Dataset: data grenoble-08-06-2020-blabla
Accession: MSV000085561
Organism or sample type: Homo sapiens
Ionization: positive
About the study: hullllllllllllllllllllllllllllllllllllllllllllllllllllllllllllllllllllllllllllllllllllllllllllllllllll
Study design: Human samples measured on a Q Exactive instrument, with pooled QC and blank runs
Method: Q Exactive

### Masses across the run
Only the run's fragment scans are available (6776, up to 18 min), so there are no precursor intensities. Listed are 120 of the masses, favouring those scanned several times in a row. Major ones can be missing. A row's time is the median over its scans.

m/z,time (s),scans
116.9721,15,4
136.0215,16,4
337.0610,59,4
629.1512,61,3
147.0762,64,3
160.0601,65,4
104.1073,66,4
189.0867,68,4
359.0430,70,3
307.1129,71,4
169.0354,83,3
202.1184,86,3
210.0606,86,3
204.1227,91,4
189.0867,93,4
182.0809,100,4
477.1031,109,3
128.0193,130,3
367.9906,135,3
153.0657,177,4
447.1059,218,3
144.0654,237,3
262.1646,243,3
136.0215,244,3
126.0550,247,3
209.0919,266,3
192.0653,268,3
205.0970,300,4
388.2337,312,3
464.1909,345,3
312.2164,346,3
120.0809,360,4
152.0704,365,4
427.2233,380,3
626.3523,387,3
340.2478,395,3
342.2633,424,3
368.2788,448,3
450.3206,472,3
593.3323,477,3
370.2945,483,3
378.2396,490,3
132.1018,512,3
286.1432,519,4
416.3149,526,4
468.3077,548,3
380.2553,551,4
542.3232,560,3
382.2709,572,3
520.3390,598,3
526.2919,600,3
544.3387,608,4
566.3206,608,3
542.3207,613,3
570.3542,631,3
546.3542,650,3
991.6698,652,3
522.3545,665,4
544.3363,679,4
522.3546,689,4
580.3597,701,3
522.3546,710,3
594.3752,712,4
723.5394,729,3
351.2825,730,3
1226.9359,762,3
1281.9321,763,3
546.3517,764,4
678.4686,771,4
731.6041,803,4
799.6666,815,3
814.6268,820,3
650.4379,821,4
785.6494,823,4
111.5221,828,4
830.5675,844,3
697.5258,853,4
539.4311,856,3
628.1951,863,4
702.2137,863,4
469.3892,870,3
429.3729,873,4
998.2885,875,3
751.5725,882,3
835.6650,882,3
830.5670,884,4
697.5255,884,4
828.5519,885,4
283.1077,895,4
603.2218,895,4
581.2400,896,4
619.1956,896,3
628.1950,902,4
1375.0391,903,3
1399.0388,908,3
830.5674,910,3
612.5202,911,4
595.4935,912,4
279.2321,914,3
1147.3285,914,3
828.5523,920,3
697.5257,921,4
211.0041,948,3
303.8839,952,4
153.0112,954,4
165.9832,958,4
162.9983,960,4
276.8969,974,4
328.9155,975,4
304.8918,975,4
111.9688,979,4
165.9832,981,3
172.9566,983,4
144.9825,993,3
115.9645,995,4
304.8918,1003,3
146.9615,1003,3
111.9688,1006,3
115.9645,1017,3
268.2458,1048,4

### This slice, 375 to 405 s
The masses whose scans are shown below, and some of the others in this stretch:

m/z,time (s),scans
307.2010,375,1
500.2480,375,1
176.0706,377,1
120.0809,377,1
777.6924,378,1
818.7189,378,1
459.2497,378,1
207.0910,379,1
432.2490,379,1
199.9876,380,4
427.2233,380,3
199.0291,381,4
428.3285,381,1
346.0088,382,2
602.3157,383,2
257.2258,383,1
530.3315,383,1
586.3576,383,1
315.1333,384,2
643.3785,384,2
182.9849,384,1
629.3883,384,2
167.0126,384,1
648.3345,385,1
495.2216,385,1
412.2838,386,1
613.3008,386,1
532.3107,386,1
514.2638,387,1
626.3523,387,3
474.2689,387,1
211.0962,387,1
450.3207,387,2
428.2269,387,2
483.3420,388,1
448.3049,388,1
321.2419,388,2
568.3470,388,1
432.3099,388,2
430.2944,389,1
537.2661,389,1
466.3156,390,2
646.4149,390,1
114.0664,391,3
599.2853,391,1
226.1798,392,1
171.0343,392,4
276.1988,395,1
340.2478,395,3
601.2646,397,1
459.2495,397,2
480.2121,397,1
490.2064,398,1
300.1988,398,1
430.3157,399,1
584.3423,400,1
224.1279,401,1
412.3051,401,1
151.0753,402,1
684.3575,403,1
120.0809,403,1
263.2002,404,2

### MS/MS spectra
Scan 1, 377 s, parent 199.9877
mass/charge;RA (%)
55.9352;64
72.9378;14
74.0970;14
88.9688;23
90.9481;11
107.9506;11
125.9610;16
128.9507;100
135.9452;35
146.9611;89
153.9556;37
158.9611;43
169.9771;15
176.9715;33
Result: Likely inorganic or metal-containing ion.

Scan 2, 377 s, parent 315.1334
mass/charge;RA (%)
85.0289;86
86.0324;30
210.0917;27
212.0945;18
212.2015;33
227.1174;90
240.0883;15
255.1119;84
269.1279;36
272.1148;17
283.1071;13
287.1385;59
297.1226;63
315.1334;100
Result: C17H19N2O4+; most likely C17H18N2O4 as [M+H]+. No structure assigned.
Candidates for C17H18N2O4 [M+H]+, with the chance of each: C=CC1=C(C)C(=O)NC1=Cc1[nH]c(C=O)c(CCC(=O)O)c1C 28%; C=CC1=C(C)C(=Cc2[nH]c(C=O)c(CCC(=O)O)c2C)NC1=O 7%; none of these 65%
Fragment ions: m/z 85.0289 C4H5O2+; m/z 210.0917 C14H12NO+; m/z 212.0945 C13H12N2O+•; m/z 227.1174 C14H15N2O+ (loss of C3H4O3); m/z 287.1385 C16H19N2O3+ (loss of CO); m/z 315.1334 precursor

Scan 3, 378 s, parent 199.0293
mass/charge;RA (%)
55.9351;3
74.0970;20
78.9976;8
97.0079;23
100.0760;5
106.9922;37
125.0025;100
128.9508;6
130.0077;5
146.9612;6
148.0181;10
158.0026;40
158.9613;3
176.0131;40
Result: No formula scored well. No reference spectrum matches.

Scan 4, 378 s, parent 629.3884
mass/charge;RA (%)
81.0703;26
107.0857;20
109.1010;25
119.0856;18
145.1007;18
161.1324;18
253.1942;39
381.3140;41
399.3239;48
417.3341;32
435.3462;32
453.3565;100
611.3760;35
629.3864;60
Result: By mass alone: 161.1324 C12H17+, 119.0856 C9H11+, 109.1010 C8H13+, 107.0857 C8H11+, 81.0703 C6H9+. No formula scored well. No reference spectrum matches.

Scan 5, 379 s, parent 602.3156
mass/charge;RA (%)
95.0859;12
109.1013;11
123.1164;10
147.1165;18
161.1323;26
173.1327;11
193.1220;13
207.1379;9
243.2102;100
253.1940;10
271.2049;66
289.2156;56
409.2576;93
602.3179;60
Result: C29H48NO12+; most likely C29H44O12 as [M+NH4]+. No structure assigned.

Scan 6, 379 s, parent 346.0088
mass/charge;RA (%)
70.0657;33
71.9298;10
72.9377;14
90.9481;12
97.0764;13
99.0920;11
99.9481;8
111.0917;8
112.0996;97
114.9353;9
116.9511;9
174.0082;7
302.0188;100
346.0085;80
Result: Likely iron adduct ion: FeC10H14N2O8+.

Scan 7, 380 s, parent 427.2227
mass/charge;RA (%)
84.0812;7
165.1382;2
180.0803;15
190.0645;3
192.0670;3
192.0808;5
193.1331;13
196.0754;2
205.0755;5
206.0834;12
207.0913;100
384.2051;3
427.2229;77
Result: [M+H]+ of C25H26N6O, probably Pratosartan, CCCc1nc2c(n1Cc1ccc(-c3ccccc3-c3nn[nH]n3)cc1)C(=O)CCCC2. Likely class: Benzene and substituted derivatives.
Candidates for C25H26N6O [M+H]+, with the chance of each: Pratosartan, CCCc1nc2c(n1Cc1ccc(-c3ccccc3-c3nn[nH]n3)cc1)C(=O)CCCC2 82%; none of these 18%
Fragment ions: m/z 84.0812 C5H10N+; m/z 180.0803 C13H10N+; m/z 192.0808 C14H10N+; m/z 193.1331 C11H17N2O+; m/z 205.0755 C14H9N2+; m/z 206.0834 C14H10N2+•; m/z 207.0913 C14H11N2+; m/z 427.2229 precursor

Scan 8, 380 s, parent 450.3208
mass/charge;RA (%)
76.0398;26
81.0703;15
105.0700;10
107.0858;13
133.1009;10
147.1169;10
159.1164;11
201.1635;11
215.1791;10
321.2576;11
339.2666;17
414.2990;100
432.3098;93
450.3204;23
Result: Ion formula C26H44NO5+; adduct and structure open. Possibly formed in the source.

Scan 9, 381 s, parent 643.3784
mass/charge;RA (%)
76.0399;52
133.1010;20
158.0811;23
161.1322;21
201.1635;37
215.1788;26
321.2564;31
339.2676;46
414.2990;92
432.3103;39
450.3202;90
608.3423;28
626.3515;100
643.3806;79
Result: C32H55N2O11+; most likely C32H51NO11 as [M+NH4]+. No structure assigned.
Candidates for C32H51NO11 [M+NH4]+, with the chance of each: Glycochenodeoxycholic acid 3-glucuronide, CC(CCC(=O)NCC(=O)O)C1CCC2C3C(O)CC4CC(OC5OC(C(=O)O)C(O)C(O)C5O)CCC4(C)C3CCC12C 18%; none of these 82%
Fragment ions: m/z 76.0399 C2H6NO2+; m/z 133.1010 C10H13+; m/z 158.0811 C7H12NO3+; m/z 161.1322 C12H17+; m/z 201.1635 C15H21+; m/z 215.1788 C16H23+; m/z 432.3103 C26H42NO4+; m/z 608.3423 C32H50NO10+ (loss of H2O + NH3); m/z 643.3806 precursor

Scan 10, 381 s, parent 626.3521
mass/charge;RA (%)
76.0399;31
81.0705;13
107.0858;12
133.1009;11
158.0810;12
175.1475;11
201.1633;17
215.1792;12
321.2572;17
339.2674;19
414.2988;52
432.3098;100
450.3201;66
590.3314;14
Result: Appears at about the same time as scan 9, and together they fit one molecule, C32H51NO11, as [M+NH4]+ there and [M+H]+ here. Tentatively Glycochenodeoxycholic acid 3-glucuronide, CC(CCC(=O)NCC(=O)O)C1CCC2C3C(O)CC4CC(OC5OC(C(=O)O)C(O)C(O)C5O)CCC4(C)C3CCC12C or a related isomer (C32H51NO11, [M+H]+). Likely class: Steroids and steroid derivatives.
Candidates for C32H51NO11 [M+H]+, with the chance of each: Glycochenodeoxycholic acid 3-glucuronide, CC(CCC(=O)NCC(=O)O)C1CCC2C3C(O)CC4CC(OC5OC(C(=O)O)C(O)C(O)C5O)CCC4(C)C3CCC12C 30%; CC(CCC(=O)NCC(=O)O)C1CCC2C3CCC4CC(OC5OC(C(=O)O)C(O)C(O)C5O)CCC4(C)C3CC(O)C12C (in silico) 4%; none of these 66%
Fragment ions: m/z 76.0399 C2H6NO2+; m/z 81.0705 C6H9+; m/z 107.0858 C8H11+; m/z 133.1009 C10H13+; m/z 158.0810 C7H12NO3+; m/z 175.1475 C13H19+; m/z 201.1633 C15H21+; m/z 215.1792 C16H23+; m/z 321.2572 C24H33+; m/z 590.3314 C32H48NO9+ (loss of 2 H2O)

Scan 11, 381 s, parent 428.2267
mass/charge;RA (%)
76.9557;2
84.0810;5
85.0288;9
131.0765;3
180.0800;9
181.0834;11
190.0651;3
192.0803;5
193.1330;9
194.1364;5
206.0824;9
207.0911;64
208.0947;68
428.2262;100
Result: Ion formula C25H27N6O+; adduct and structure open. What was isolated is the M+1 isotope of that ion.

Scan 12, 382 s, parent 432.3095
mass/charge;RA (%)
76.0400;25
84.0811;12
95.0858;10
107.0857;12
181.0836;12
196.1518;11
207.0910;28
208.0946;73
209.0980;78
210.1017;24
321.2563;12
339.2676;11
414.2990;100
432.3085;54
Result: Ion formula C26H42NO4+; adduct and structure open. Another ion of the same compound would help confirm this.

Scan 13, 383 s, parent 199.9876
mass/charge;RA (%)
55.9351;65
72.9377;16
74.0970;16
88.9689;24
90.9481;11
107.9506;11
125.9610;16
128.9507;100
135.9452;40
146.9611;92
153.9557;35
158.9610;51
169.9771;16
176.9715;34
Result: Likely inorganic or metal-containing ion.

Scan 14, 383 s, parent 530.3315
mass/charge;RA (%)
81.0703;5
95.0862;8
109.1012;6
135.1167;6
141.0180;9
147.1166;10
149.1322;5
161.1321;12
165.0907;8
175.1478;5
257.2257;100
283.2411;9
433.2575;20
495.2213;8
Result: C27H48NO9+; most likely C27H44O9 as [M+NH4]+. No structure assigned.

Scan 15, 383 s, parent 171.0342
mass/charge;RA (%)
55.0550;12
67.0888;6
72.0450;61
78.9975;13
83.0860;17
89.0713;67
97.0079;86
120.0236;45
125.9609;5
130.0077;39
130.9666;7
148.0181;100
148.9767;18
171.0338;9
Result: No formula scored well. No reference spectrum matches.

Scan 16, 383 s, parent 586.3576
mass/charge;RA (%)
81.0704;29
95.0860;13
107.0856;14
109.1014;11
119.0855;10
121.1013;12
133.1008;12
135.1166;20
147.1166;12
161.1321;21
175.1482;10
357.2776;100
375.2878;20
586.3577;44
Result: Ion formula C30H52NO10+; adduct and structure open. Likely class: Steroids and steroid derivatives.
Fragment ions: m/z 81.0704 C6H9+; m/z 95.0860 C7H11+; m/z 107.0856 C8H11+; m/z 109.1014 C8H13+; m/z 119.0855 C9H11+; m/z 121.1013 C9H13+; m/z 133.1008 C10H13+; m/z 135.1166 C10H15+; m/z 147.1166 C11H15+; m/z 161.1321 C12H17+; m/z 175.1482 C13H19+; m/z 586.3577 precursor

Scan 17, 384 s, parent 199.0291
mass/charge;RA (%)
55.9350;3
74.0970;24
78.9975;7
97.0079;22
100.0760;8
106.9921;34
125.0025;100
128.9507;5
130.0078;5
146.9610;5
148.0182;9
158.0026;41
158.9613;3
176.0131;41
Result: No formula scored well. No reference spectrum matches.

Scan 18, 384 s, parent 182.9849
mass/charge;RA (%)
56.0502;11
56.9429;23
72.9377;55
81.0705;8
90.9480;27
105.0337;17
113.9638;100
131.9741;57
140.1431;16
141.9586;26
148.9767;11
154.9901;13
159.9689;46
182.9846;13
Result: Likely inorganic or metal-containing ion. A better scan would help confirm this.

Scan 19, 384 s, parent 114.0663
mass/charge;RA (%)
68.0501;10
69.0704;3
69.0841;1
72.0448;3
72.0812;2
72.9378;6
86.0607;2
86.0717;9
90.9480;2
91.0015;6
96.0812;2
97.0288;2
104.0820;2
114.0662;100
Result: Ion formula C4H8N3O+; adduct and structure open. A better scan would help confirm this.

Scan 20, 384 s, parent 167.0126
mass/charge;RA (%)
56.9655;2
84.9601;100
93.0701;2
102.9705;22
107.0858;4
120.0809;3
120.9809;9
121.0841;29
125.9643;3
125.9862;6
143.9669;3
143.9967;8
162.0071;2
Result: Likely calcium adduct ion: CaC5H7N2O2+. A better scan would help confirm this.

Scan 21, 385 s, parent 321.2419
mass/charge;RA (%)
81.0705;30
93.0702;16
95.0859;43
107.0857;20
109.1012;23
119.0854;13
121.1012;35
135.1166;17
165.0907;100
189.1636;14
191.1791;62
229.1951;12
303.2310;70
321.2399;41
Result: C20H33O3+; most likely C20H32O3 as [M+H]+. No structure assigned.
Fragment ions: m/z 81.0705 C6H9+; m/z 93.0702 C7H9+; m/z 95.0859 C7H11+; m/z 107.0857 C8H11+; m/z 109.1012 C8H13+; m/z 119.0854 C9H11+; m/z 121.1012 C9H13+; m/z 135.1166 C10H15+; m/z 165.0907 C10H13O2+; m/z 189.1636 C14H21+; m/z 191.1791 C14H23+; m/z 229.1951 C17H25+ (loss of C3H8O3); m/z 321.2399 precursor

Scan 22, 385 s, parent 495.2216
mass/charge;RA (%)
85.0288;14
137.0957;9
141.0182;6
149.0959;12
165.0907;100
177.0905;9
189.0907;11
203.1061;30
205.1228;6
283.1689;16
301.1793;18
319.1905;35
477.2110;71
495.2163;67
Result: Losses from the precursor: C6H8O6 to 319.1905. By mass alone: 149.0959 C10H13O+, 85.0288 C4H5O2+. Formula candidates: C24H30F3N4O4+, score 0.09. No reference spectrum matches.

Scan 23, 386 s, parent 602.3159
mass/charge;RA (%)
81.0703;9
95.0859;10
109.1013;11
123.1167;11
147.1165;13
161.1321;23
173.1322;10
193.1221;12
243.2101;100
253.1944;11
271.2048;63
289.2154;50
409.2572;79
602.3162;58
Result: C29H48NO12+; most likely C29H44O12 as [M+NH4]+. No structure assigned.

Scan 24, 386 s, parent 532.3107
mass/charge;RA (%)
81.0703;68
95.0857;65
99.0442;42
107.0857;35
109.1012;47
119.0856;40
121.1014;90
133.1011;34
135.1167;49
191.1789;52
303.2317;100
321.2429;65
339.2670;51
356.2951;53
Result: Best ion formula, uncertain: C26H46NO10+.
Fragment ions: m/z 81.0703 C6H9+; m/z 95.0857 C7H11+; m/z 99.0442 C5H7O2+; m/z 107.0857 C8H11+; m/z 109.1012 C8H13+; m/z 119.0856 C9H11+; m/z 121.1014 C9H13+; m/z 133.1011 C10H13+; m/z 135.1167 C10H15+; m/z 191.1789 C14H23+; m/z 303.2317 C20H31O2+; m/z 321.2429 C20H33O3+; m/z 356.2951 C24H38NO+

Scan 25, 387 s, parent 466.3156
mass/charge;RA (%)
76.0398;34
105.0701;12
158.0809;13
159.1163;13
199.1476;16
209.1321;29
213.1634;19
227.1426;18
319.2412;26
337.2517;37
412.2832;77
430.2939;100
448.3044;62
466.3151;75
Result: [M+H]+ of glycocholic acid (C26H43NO6); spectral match. C1C(O)C2C(CC(O)C3(C)C(C(C)CCC(=O)NCC(=O)O)CCC23)C2(C)CCC(O)CC12.
Fragment ions: m/z 76.0398 C2H6NO2+; m/z 105.0701 C8H9+; m/z 158.0809 C7H12NO3+; m/z 159.1163 C12H15+; m/z 199.1476 C15H19+; m/z 209.1321 C16H17+; m/z 213.1634 C16H21+; m/z 227.1426 C16H19O+; m/z 412.2832 C23H40O6+•; m/z 466.3151 precursor

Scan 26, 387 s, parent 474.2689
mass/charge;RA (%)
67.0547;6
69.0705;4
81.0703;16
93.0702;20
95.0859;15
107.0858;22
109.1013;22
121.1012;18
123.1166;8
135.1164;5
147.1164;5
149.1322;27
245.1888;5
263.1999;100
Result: C23H40NO9+; most likely C23H36O9 as [M+NH4]+. No structure assigned.
Fragment ions: m/z 67.0547 C5H7+; m/z 69.0705 C5H9+; m/z 81.0703 C6H9+; m/z 93.0702 C7H9+; m/z 95.0859 C7H11+; m/z 107.0858 C8H11+; m/z 109.1013 C8H13+; m/z 121.1012 C9H13+; m/z 123.1166 C9H15+; m/z 135.1164 C10H15+; m/z 147.1164 C11H15+; m/z 149.1322 C11H17+

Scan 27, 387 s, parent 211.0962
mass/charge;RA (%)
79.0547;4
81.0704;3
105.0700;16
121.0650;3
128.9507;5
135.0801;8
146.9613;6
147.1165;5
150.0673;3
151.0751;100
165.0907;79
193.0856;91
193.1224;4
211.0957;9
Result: Tentatively 3-(3,5-dimethoxyphenyl)propanoic acid, COc1cc(CCC(=O)O)cc(OC)c1 or a related isomer (C11H14O4, [M+H]+).
Candidates for C11H14O4 [M+H]+, with the chance of each: 3-(3,5-dimethoxyphenyl)propanoic acid, COc1cc(CCC(=O)O)cc(OC)c1 38%; none of these 62%
Fragment ions: m/z 79.0547 C6H7+; m/z 105.0700 C8H9+; m/z 135.0801 C9H11O+ (loss of C2H4O3); m/z 151.0751 C9H11O2+ (loss of C2H4O2); m/z 165.0907 C10H13O2+ (loss of CH2O2); m/z 193.0856 C11H13O3+ (loss of H2O); m/z 211.0957 precursor

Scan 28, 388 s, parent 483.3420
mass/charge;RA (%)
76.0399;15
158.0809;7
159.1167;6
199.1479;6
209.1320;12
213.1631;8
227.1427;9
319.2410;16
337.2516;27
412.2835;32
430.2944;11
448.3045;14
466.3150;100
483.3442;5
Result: Elutes with scan 25, and together they fit one molecule, C26H43NO6, as [M+H]+ there and [M+NH4]+ here. That would make the ion C26H47N2O6+.

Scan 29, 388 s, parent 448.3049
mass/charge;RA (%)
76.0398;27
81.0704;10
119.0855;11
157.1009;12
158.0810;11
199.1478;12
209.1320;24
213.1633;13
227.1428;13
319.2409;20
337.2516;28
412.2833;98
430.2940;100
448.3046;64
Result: Appears at about the same time as scan 25, and together they fit one molecule, C26H43NO6, as [M+H]+ there and [M+H-H2O]+ here. The ion is then C26H42NO5+.

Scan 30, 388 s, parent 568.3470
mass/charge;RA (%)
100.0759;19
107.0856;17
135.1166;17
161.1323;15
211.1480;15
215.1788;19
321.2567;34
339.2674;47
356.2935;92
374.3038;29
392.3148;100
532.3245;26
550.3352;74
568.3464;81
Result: C30H50NO9+; most likely C30H49NO9 as [M+H]+. No structure assigned. Likely class: Steroids and steroid derivatives.
Fragment ions: m/z 100.0759 C5H10NO+; m/z 107.0856 C8H11+; m/z 135.1166 C10H15+; m/z 161.1323 C12H17+; m/z 211.1480 C16H19+; m/z 215.1788 C16H23+; m/z 568.3464 precursor

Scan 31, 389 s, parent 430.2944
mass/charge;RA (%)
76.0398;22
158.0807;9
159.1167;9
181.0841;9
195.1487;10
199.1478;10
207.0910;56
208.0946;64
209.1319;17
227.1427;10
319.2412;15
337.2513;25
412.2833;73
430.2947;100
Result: Elutes with scan 25, and the two masses fit one molecule, C26H43NO6, as [M+H]+ there and [M+H-2H2O]+ here. The ion is then C26H40NO4+.

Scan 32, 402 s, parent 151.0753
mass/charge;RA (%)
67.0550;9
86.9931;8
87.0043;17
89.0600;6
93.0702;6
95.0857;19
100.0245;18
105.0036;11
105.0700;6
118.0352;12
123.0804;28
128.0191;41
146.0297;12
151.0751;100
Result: Best ion formula, uncertain: C9H11O2+.

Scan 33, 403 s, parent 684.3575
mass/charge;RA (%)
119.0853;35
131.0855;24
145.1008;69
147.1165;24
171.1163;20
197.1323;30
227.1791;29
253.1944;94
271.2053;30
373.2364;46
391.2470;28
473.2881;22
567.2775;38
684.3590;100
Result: C34H54NO13+; most likely C34H50O13 as [M+NH4]+. No structure assigned.
Fragment ions: m/z 119.0853 C9H11+; m/z 131.0855 C10H11+; m/z 145.1008 C11H13+; m/z 147.1165 C11H15+; m/z 171.1163 C13H15+; m/z 197.1323 C15H17+; m/z 227.1791 C17H23+; m/z 271.2053 C19H27O+; m/z 684.3590 precursor

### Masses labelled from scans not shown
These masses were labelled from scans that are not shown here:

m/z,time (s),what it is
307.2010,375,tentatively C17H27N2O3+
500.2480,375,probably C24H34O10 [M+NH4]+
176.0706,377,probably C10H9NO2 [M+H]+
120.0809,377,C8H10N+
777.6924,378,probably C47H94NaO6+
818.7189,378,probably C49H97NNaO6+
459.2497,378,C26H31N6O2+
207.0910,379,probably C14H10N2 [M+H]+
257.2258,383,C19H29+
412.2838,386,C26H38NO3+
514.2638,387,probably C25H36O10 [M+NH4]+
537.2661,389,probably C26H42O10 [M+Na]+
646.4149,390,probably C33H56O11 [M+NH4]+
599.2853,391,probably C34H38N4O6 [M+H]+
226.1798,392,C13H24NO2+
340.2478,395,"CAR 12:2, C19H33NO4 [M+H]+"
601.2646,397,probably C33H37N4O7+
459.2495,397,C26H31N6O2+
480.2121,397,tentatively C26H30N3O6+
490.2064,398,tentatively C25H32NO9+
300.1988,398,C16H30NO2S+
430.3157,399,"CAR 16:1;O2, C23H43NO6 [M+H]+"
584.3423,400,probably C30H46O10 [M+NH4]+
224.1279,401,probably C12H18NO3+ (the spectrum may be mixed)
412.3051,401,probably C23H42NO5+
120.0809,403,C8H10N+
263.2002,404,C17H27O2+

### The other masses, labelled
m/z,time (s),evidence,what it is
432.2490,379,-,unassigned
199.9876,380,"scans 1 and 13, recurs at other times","probably an inorganic or metal-containing ion (perhaps background, or a peak's tail)"
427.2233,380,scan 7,"likely Pratosartan, C25H26N6O [M+H]+"
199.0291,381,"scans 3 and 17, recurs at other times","unassigned (perhaps background, or a peak's tail)"
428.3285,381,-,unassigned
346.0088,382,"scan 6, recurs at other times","probably an iron adduct ion (perhaps background, or a peak's tail)"
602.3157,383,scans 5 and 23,probably C29H44O12 [M+NH4]+
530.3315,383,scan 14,probably C27H44O9 [M+NH4]+
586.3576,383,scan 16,C30H52NO10+
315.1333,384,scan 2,probably C17H18N2O4 [M+H]+
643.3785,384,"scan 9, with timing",probably [M+NH4]+ of the molecule that gives 626.3523 (tentatively Glycochenodeoxycholic acid 3-glucuronide or an isomer)
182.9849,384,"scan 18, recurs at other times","probably an inorganic or metal-containing ion (perhaps background, or a peak's tail)"
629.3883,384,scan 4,unassigned
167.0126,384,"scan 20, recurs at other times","probably a calcium adduct ion (perhaps background, or a peak's tail)"
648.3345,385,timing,probably [M+Na]+ of the molecule that gives 626.3523 (tentatively Glycochenodeoxycholic acid 3-glucuronide or an isomer)
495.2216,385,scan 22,unassigned
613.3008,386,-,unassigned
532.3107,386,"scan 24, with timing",probably [M+NH4]+ of the molecule that gives 537.2661 (C26H42O10)
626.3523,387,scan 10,"tentatively Glycochenodeoxycholic acid 3-glucuronide or an isomer, C32H51NO11 [M+H]+"
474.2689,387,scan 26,probably C23H36O9 [M+NH4]+
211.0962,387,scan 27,"tentatively 3-(3,5-dimethoxyphenyl)propanoic acid or an isomer, C11H14O4 [M+H]+"
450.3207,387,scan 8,probably C26H44NO5+
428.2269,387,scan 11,perhaps an isotope peak of C25H27N6O+
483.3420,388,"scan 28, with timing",probably [M+NH4]+ of the molecule that gives 466.3156 (putatively glycocholic acid)
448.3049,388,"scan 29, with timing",probably [M+H-H2O]+ of the molecule that gives 466.3156 (putatively glycocholic acid)
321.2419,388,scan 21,probably C20H32O3 [M+H]+
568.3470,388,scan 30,probably C30H49NO9 [M+H]+
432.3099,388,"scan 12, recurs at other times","probably C26H42NO4+ (perhaps background, or a peak's tail)"
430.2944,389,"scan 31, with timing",probably [M+H-2H2O]+ of the molecule that gives 466.3156 (putatively glycocholic acid)
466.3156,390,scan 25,"putatively glycocholic acid, C26H43NO6 [M+H]+"
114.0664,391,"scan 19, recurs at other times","probably C4H8N3O+ (perhaps background, or a peak's tail)"
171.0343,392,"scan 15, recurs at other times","unassigned (perhaps background, or a peak's tail)"
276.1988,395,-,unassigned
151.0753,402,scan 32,tentatively C9H11O2+
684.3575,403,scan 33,probably C34H50O13 [M+NH4]+

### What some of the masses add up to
- At 387 s, 3 masses probably come from one molecule, tentatively Glycochenodeoxycholic acid 3-glucuronide or an isomer (C32H51NO11): 626.3523 [M+H]+, 648.3345 [M+Na]+ and 643.3785 [M+NH4]+.
- At 389 s, 2 masses probably come from one molecule, C26H42O10: 537.2661 [M+Na]+ and 532.3107 [M+NH4]+.
- At 390 s, 4 masses probably come from one molecule, putatively glycocholic acid (C26H43NO6): 466.3156 [M+H]+, 483.3420 [M+NH4]+, 448.3049 [M+H-H2O]+ and 430.2944 [M+H-2H2O]+.